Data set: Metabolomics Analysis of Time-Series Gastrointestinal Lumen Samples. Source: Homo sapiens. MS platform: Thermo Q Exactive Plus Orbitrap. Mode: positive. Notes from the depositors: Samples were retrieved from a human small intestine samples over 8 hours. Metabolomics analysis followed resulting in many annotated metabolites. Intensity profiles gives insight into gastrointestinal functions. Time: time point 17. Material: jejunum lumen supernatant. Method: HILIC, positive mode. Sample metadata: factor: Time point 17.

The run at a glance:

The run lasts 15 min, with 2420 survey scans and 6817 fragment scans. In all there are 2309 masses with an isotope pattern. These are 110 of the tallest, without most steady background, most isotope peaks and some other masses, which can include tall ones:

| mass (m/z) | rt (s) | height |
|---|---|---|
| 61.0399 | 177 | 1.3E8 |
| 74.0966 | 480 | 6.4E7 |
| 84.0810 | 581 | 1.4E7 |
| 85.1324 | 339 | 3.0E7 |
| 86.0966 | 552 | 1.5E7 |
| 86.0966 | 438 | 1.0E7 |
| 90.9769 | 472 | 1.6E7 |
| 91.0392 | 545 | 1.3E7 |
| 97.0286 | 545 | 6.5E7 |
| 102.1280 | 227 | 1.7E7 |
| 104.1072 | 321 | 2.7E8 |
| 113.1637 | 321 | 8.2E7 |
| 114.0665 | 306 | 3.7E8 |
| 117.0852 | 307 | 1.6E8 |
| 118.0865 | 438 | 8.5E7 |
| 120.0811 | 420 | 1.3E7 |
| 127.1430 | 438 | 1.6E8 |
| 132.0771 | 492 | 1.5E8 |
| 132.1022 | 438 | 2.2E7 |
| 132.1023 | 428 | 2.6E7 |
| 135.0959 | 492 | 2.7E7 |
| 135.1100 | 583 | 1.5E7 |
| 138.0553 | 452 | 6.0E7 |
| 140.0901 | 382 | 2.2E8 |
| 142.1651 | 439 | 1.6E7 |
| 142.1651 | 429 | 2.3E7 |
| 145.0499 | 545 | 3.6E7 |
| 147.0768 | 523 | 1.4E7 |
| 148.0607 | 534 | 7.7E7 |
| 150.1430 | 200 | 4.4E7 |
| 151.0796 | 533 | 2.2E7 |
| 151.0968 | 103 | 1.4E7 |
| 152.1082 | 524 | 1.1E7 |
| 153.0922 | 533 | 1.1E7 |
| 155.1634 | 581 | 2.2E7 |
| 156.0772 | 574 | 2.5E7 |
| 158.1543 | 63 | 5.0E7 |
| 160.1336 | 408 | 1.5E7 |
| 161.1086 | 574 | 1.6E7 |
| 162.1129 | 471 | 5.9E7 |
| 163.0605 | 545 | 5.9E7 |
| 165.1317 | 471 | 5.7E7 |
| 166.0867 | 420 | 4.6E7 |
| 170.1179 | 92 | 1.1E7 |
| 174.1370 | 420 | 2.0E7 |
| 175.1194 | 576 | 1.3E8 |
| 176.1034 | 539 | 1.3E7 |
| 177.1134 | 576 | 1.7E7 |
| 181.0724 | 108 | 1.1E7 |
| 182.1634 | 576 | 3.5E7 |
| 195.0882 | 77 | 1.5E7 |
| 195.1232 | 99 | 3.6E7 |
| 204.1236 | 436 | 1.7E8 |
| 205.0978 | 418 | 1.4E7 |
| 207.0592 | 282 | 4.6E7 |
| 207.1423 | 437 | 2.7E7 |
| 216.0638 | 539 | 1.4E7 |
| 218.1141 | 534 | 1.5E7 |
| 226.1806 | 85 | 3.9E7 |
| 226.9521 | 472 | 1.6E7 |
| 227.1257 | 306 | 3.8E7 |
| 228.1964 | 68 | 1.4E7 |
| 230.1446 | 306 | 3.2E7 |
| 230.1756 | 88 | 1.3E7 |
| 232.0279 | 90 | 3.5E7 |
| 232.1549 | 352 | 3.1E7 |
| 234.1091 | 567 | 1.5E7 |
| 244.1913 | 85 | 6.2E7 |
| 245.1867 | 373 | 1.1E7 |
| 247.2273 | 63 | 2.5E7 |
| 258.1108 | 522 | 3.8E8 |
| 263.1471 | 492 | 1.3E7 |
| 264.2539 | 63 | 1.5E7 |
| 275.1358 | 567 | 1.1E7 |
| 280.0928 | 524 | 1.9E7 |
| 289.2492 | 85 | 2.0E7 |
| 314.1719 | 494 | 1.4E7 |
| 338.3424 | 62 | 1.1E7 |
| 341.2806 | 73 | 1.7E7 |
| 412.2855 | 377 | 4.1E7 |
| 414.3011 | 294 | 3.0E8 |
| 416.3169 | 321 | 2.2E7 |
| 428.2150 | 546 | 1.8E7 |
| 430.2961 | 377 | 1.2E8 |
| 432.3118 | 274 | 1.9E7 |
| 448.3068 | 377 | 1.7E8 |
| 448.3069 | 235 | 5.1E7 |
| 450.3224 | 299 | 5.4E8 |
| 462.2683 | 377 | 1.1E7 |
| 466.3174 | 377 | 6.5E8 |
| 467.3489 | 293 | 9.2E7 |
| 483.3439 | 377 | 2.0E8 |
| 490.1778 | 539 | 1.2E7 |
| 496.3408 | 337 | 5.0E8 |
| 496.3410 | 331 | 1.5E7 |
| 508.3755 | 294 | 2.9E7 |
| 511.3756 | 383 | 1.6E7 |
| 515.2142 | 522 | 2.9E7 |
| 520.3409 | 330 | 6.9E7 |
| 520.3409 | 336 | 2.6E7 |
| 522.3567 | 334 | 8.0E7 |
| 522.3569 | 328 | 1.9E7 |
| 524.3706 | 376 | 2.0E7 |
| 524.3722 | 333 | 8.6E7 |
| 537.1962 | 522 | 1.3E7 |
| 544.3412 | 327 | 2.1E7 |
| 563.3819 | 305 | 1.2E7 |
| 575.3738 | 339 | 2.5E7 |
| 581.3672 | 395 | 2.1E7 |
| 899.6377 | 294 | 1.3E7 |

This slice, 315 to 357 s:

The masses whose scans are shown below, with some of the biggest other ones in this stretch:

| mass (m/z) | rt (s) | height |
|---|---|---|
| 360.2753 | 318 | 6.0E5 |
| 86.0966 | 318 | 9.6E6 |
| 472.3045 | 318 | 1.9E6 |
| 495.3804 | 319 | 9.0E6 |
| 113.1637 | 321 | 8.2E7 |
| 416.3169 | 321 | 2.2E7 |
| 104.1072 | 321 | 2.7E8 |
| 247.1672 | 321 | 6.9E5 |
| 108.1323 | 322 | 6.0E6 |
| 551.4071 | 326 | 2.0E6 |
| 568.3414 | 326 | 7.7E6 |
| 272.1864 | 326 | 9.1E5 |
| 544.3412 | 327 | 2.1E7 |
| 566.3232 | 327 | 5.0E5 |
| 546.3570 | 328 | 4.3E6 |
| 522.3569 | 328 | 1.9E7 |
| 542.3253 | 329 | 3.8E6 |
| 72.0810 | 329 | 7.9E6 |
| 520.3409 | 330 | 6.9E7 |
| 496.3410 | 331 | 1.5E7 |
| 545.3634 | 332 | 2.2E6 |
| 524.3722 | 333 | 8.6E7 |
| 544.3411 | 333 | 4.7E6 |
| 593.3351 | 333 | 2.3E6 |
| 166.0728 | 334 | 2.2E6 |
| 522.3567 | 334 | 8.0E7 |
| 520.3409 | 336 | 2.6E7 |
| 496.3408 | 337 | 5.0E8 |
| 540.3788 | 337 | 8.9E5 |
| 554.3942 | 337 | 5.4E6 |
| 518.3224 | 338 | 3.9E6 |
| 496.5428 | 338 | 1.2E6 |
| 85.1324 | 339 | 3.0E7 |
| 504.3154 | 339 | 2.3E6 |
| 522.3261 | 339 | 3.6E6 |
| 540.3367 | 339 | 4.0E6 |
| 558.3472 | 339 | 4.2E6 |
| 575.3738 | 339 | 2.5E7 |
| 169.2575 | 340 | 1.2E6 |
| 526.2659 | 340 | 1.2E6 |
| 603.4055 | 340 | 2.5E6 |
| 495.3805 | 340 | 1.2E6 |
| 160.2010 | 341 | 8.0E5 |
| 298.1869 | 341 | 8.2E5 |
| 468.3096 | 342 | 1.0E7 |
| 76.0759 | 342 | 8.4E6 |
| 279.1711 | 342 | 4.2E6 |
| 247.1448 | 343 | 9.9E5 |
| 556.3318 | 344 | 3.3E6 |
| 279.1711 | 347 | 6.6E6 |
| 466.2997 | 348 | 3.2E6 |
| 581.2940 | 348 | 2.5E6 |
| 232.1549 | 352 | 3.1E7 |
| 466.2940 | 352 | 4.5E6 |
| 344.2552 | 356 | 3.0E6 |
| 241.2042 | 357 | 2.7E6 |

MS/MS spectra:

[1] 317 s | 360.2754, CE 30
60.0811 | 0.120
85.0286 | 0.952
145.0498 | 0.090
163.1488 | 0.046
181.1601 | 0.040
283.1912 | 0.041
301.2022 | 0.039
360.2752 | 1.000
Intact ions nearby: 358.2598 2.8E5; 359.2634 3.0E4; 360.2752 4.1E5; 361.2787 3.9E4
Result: [M+H]+ of CAR 12:0;O, C19H37NO5 (rule-based lipid annotation).
Annotated peaks: 360.2752 = precursor; 301.2022 = C16H29O5+; 283.1912 = C16H27O4+; 181.1601 = C12H21O+; 163.1488 = C12H19+; 145.0498 = C6H9O4+; 85.0286 = C4H5O2+; 60.0811 = C3H10N+

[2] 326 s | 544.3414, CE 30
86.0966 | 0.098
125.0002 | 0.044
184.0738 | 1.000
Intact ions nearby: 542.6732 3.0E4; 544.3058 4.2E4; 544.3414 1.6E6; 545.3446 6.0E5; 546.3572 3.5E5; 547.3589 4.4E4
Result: Tentatively the lipid LPC 20:4 (C28H50NO7P, [M+H]+). Estimated probability 0.53.
Annotated peaks: 184.0738 = C5H15NO4P+; 125.0002 = C2H6O4P+; 86.0966 = C5H12N+

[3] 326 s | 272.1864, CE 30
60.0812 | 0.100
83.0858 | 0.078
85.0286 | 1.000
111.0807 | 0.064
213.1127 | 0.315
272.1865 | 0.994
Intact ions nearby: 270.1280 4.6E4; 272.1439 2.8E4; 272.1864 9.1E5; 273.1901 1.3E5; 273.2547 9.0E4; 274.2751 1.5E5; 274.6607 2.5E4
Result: Fragments are those of a acylcarnitine. Mass fits CAR 7:1, C14H25NO4, as [M+H]+.
Annotated peaks: 272.1865 = precursor; 213.1127 = C11H17O4+; 111.0807 = C7H11O+; 85.0286 = C4H5O2+; 83.0858 = C6H11+; 60.0812 = C3H10N+

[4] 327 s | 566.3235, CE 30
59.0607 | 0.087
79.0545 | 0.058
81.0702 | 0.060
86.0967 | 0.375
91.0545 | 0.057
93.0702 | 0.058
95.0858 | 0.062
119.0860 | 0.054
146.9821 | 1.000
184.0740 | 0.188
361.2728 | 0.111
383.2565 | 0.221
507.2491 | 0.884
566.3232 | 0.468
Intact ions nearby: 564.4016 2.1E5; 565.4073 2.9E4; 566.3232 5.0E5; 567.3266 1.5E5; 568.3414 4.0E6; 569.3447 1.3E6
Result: Appears at about the same time as scan 2, and together they fit one molecule, C28H50NO7P, as [M+H]+ there and [M+Na]+ here. So this ion is probably C28H50NNaO7P+.
Annotated peaks: 566.3232 = precursor; 507.2491 = C25H41NaO7P+; 361.2728 = C21H38NaO3+; 146.9821 = C2H5NaO4P+; 119.0860 = C9H11+; 95.0858 = C7H11+; 93.0702 = C7H9+; 91.0545 = C7H7+; 86.0967 = C5H12N+; 81.0702 = C6H9+; 79.0545 = C6H7+

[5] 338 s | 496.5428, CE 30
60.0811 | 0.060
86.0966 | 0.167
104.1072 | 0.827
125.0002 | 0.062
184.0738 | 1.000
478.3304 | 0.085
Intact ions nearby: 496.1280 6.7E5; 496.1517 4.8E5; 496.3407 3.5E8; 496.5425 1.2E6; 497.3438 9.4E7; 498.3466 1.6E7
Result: Low-mass fragments fit 104.1072 C5H14NO+, 86.0966 C5H12N+, 60.0811 C3H10N+. The spectrum may be mixed.

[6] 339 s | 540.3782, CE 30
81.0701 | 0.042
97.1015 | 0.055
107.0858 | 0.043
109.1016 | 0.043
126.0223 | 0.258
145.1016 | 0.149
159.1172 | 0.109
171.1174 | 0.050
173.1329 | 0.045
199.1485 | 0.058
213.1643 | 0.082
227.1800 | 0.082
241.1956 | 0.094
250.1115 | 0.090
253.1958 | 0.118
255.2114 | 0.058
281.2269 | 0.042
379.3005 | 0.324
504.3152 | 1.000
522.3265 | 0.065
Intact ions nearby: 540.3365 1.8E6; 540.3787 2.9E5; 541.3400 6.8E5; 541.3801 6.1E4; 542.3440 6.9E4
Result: Low-mass fragments fit 159.1172 C12H15+, 145.1016 C11H13+, 97.1015 C7H13+. The spectrum may be mixed.

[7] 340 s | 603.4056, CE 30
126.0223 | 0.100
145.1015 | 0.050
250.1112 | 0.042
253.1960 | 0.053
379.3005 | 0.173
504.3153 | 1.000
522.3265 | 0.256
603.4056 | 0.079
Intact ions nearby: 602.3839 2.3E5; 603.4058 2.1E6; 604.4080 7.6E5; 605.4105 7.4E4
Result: Tentative composition C31H59N2O7S+. Estimated probability 0.57.
Annotated peaks: 603.4056 = precursor; 522.3265 = C29H48NO5S+; 504.3153 = C29H46NO4S+; 379.3005 = C19H43N2O3S+; 253.1960 = C19H25+; 250.1112 = C10H20NO4S+; 145.1015 = C11H13+; 126.0223 = C2H8NO3S+

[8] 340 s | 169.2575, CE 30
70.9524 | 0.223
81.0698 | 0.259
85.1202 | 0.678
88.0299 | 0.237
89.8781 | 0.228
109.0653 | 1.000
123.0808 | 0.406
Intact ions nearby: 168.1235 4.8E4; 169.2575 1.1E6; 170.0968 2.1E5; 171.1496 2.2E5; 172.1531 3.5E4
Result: Unknown.

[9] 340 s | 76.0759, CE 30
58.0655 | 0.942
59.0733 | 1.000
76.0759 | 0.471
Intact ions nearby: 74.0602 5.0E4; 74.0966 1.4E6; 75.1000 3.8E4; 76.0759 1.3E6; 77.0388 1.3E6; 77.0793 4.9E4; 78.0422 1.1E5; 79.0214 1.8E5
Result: [M+H]+ of C3H9NO: Trimethylamine N-oxide, C[N+](C)(C)[O-]. Estimated probability 0.90. Class: Organonitrogen compounds.
Candidates for C3H9NO [M+H]+, with the chance of each: Trimethylamine N-oxide, C[N+](C)(C)[O-], p=0.90; none of these, p=0.10
Annotated peaks: 76.0759 = precursor; 58.0655 = C3H8N+

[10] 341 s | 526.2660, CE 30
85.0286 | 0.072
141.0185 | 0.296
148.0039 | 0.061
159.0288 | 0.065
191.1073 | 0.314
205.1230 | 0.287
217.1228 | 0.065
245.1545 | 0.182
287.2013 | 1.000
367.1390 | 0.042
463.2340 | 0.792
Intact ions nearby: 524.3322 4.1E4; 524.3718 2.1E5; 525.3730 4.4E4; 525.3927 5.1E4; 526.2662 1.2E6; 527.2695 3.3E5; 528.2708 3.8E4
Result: Tentative composition C26H40NO10+. Estimated probability 0.88.
Annotated peaks: 463.2340 = C25H35O8+; 367.1390 = C18H23O8+; 287.2013 = C19H27O2+; 245.1545 = C16H21O2+; 217.1228 = C14H17O2+; 205.1230 = C13H17O2+; 191.1073 = C12H15O2+; 159.0288 = C6H7O5+; 141.0185 = C6H5O4+; 85.0286 = C4H5O2+

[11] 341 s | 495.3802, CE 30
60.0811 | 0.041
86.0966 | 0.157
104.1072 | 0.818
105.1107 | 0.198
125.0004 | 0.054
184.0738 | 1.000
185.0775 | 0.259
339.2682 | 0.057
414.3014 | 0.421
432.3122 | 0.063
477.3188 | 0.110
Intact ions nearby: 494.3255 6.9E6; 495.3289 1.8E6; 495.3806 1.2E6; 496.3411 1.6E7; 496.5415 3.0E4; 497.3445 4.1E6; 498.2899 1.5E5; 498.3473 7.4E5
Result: Low-mass fragments fit 104.1072 C5H14NO+, 86.0966 C5H12N+. The spectrum may be mixed.

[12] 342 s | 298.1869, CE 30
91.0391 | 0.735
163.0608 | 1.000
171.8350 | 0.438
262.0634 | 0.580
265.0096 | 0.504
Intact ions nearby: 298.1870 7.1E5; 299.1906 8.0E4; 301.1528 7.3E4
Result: Tentative composition C12H28NO7+. A better scan would help confirm this. Estimated probability 0.78.
Annotated peaks: 163.0608 = C6H11O5+; 91.0391 = C3H7O3+

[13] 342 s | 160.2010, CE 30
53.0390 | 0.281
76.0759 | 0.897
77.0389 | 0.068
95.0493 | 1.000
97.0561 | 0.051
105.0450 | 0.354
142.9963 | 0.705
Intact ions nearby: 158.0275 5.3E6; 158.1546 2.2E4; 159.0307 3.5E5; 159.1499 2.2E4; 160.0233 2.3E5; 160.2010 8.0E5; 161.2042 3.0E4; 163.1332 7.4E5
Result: No confident match or formula.

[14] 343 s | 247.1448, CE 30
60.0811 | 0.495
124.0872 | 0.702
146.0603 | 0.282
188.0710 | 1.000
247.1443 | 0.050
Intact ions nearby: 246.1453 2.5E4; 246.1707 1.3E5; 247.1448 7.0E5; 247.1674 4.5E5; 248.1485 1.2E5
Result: The ion is C14H19N2O2+. Estimated probability 1.00.
Annotated peaks: 247.1443 = precursor; 188.0710 = C11H10NO2+; 146.0603 = C9H8NO+; 60.0811 = C3H10N+

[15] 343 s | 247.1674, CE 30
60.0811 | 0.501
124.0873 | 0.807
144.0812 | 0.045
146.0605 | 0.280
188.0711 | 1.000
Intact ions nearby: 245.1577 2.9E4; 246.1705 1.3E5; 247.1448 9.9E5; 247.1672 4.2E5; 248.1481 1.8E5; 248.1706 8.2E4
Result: The ion is C12H19N6+. A better scan would help confirm this. Estimated probability 0.97. The spectrum may be mixed.
Annotated peaks: 124.0873 = C6H10N3+; 60.0811 = C3H10N+

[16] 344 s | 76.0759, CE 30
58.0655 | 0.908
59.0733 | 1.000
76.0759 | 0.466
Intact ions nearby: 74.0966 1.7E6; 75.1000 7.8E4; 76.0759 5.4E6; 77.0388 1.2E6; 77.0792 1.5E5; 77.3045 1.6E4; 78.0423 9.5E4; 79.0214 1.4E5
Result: [M+H]+ of C3H9NO: Trimethylamine N-oxide, C[N+](C)(C)[O-]. Estimated probability 0.90. Class: Organonitrogen compounds.
Candidates for C3H9NO [M+H]+, with the chance of each: Trimethylamine N-oxide, C[N+](C)(C)[O-], p=0.90; none of these, p=0.10
Annotated peaks: 76.0759 = precursor; 58.0655 = C3H8N+

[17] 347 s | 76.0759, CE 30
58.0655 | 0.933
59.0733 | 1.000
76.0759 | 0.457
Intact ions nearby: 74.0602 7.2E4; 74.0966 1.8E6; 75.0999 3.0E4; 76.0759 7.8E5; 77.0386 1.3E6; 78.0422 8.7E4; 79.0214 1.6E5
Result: [M+H]+ of C3H9NO: Trimethylamine N-oxide, C[N+](C)(C)[O-]. Estimated probability 0.90.
Candidates for C3H9NO [M+H]+, with the chance of each: Trimethylamine N-oxide, C[N+](C)(C)[O-], p=0.90; none of these, p=0.10
Annotated peaks: 76.0759 = precursor; 58.0655 = C3H8N+

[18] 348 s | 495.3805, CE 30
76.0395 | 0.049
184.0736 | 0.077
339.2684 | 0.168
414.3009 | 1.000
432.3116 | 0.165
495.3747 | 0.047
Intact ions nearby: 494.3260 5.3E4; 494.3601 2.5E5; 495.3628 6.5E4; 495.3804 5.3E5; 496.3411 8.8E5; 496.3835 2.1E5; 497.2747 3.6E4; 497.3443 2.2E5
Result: C28H51N2O5+; most likely C28H47NO5 as [M+NH4]+. No structure assigned. Estimated probability 0.73. Class: Steroids and steroid derivatives.
Candidates for C28H47NO5 [M+NH4]+, with the chance of each: CCOC(=O)CNC(=O)CCC(C)C1CCC2C3CCC4CC(O)CCC4(C)C3CC(O)C12C, p=0.06; CCOC(=O)CNC(=O)CCC(C)C1CCC2C3C(O)CC4CC(O)CCC4(C)C3CCC12C, p=0.06; CCOC1CCC2(C)C(C1)CC(O)C1C2CCC2(C)C(C(C)CCC(=O)NCC(=O)O)CCC12 (in silico), p=0.03; none of these, p=0.85
Annotated peaks: 495.3747 = precursor; 432.3116 = C26H42NO4+; 414.3009 = C26H40NO3+; 76.0395 = C2H6NO2+

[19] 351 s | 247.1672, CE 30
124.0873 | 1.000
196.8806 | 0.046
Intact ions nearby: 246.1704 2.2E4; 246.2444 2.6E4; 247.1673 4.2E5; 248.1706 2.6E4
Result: Tentative composition C12H19N6+. Estimated probability 0.74.
Annotated peaks: 124.0873 = C6H10N3+

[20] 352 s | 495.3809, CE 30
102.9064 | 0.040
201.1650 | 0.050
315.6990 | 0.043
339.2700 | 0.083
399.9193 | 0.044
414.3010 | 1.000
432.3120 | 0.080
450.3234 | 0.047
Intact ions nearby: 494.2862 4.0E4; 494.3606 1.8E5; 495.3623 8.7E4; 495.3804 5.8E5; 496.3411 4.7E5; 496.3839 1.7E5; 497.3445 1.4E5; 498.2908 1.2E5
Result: C28H51N2O5+; most likely C28H47NO5 as [M+NH4]+. No structure assigned. Estimated probability 0.71. Class: Steroids and steroid derivatives.
Candidates for C28H47NO5 [M+NH4]+, with the chance of each: CCOC(=O)CNC(=O)CCC(C)C1CCC2C3CCC4CC(O)CCC4(C)C3CC(O)C12C, p=0.06; CCOC(=O)CNC(=O)CCC(C)C1CCC2C3C(O)CC4CC(O)CCC4(C)C3CCC12C, p=0.06; CCOC1CCC2(C)C(C1)CC(O)C1C2CCC2(C)C(C(C)CCC(=O)NCC(=O)O)CCC12 (in silico), p=0.03; none of these, p=0.85
Annotated peaks: 450.3234 = C26H44NO5+; 432.3120 = C26H42NO4+; 414.3010 = C26H40NO3+; 201.1650 = C15H21+

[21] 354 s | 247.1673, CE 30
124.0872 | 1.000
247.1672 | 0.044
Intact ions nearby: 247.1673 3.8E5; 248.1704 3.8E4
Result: Tentative composition C12H19N6+. Estimated probability 0.80.
Annotated peaks: 247.1672 = precursor; 124.0872 = C6H10N3+

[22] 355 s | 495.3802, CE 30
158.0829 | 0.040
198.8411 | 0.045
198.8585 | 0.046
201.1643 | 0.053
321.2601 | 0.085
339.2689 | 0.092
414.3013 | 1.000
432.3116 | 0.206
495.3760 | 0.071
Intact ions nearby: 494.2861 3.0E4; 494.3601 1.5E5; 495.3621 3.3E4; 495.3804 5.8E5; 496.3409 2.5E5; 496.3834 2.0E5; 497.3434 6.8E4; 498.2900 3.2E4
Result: C28H51N2O5+; most likely C28H47NO5 as [M+NH4]+. No structure assigned. Estimated probability 0.73. Class: Steroids and steroid derivatives.
Candidates for C28H47NO5 [M+NH4]+, with the chance of each: CCOC(=O)CNC(=O)CCC(C)C1CCC2C3CCC4CC(O)CCC4(C)C3CC(O)C12C, p=0.06; CCOC(=O)CNC(=O)CCC(C)C1CCC2C3C(O)CC4CC(O)CCC4(C)C3CCC12C, p=0.06; CCOC1CCC2(C)C(C1)CC(O)C1C2CCC2(C)C(C(C)CCC(=O)NCC(=O)O)CCC12 (in silico), p=0.03; none of these, p=0.85
Annotated peaks: 495.3760 = precursor; 432.3116 = C26H42NO4+; 414.3013 = C26H40NO3+; 201.1643 = C15H21+

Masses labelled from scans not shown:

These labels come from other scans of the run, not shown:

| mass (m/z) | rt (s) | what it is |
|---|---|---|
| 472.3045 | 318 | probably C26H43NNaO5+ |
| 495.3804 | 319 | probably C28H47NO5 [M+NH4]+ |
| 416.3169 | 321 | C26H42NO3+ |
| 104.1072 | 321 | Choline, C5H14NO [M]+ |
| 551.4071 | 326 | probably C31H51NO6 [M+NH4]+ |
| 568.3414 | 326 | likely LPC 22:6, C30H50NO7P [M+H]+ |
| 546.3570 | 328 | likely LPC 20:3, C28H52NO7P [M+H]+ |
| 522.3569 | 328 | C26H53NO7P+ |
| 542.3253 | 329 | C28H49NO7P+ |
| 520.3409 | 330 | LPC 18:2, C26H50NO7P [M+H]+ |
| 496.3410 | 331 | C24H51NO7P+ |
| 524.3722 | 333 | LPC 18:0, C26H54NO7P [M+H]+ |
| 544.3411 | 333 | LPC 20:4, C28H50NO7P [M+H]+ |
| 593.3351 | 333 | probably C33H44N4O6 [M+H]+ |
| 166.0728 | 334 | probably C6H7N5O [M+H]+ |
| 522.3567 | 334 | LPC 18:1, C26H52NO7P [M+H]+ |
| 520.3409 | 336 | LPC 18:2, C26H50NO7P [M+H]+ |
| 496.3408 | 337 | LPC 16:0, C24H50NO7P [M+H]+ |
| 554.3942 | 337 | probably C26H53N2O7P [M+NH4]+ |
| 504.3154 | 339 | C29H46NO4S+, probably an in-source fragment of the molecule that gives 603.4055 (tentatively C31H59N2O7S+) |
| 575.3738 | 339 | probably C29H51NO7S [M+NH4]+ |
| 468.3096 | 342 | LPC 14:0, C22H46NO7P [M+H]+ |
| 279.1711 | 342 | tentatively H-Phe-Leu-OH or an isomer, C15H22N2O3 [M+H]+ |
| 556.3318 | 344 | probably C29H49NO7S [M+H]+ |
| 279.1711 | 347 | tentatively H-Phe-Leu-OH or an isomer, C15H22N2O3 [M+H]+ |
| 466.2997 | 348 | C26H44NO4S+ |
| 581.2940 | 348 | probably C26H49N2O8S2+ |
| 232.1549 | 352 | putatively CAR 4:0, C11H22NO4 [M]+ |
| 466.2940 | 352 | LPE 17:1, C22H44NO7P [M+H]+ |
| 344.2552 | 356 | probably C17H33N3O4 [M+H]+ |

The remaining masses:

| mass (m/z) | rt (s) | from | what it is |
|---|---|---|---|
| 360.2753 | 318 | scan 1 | CAR 12:0;O, C19H37NO5 [M+H]+ |
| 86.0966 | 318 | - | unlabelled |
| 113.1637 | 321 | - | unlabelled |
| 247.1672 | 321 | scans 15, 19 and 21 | probably C12H19N6+ (the spectrum may be mixed) |
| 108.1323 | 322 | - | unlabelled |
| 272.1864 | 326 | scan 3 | CAR 7:1, C14H25NO4 [M+H]+ |
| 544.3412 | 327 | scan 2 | tentatively LPC 20:4, C28H50NO7P [M+H]+ |
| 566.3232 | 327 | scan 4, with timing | probably [M+Na]+ of the molecule that gives 544.3412 (tentatively LPC 20:4) |
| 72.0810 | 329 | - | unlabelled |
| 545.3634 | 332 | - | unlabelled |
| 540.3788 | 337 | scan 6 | unlabelled |
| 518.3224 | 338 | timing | probably [M+Na]+ of the molecule that gives 496.3408 (LPC 16:0) |
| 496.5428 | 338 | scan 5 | unlabelled |
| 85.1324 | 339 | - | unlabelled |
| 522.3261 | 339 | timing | probably [M+H-2H2O]+ of the molecule that gives 575.3738 (C29H51NO7S) |
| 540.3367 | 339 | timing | probably [M+H-H2O]+ of the molecule that gives 575.3738 (C29H51NO7S) |
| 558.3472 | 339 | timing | probably [M+H]+ of the molecule that gives 575.3738 (C29H51NO7S) |
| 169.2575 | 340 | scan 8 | unlabelled |
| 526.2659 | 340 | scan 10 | tentatively C26H40NO10+ |
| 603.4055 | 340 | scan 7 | tentatively C31H59N2O7S+ |
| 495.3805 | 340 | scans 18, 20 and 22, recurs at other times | probably C28H47NO5 [M+NH4]+ (perhaps background, or a peak's tail) |
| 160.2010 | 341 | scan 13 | unlabelled |
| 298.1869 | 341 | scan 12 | tentatively C12H28NO7+ |
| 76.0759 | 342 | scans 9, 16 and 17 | Trimethylamine N-oxide, C3H9NO [M+H]+ |
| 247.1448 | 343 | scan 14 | C14H19N2O2+ |
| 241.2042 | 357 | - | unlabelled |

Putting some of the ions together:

- At 327 s, 2 masses probably come from one molecule, tentatively LPC 20:4 (C28H50NO7P): 544.3412 [M+H]+ and 566.3232 [M+Na]+.
- At 337 s, 2 masses probably come from one molecule, LPC 16:0 (C24H50NO7P): 496.3408 [M+H]+ and 518.3224 [M+Na]+.
- At 339 s, 4 masses probably come from one molecule, C29H51NO7S: 575.3738 [M+NH4]+, 558.3472 [M+H]+, 540.3367 [M+H-H2O]+ and 522.3261 [M+H-2H2O]+.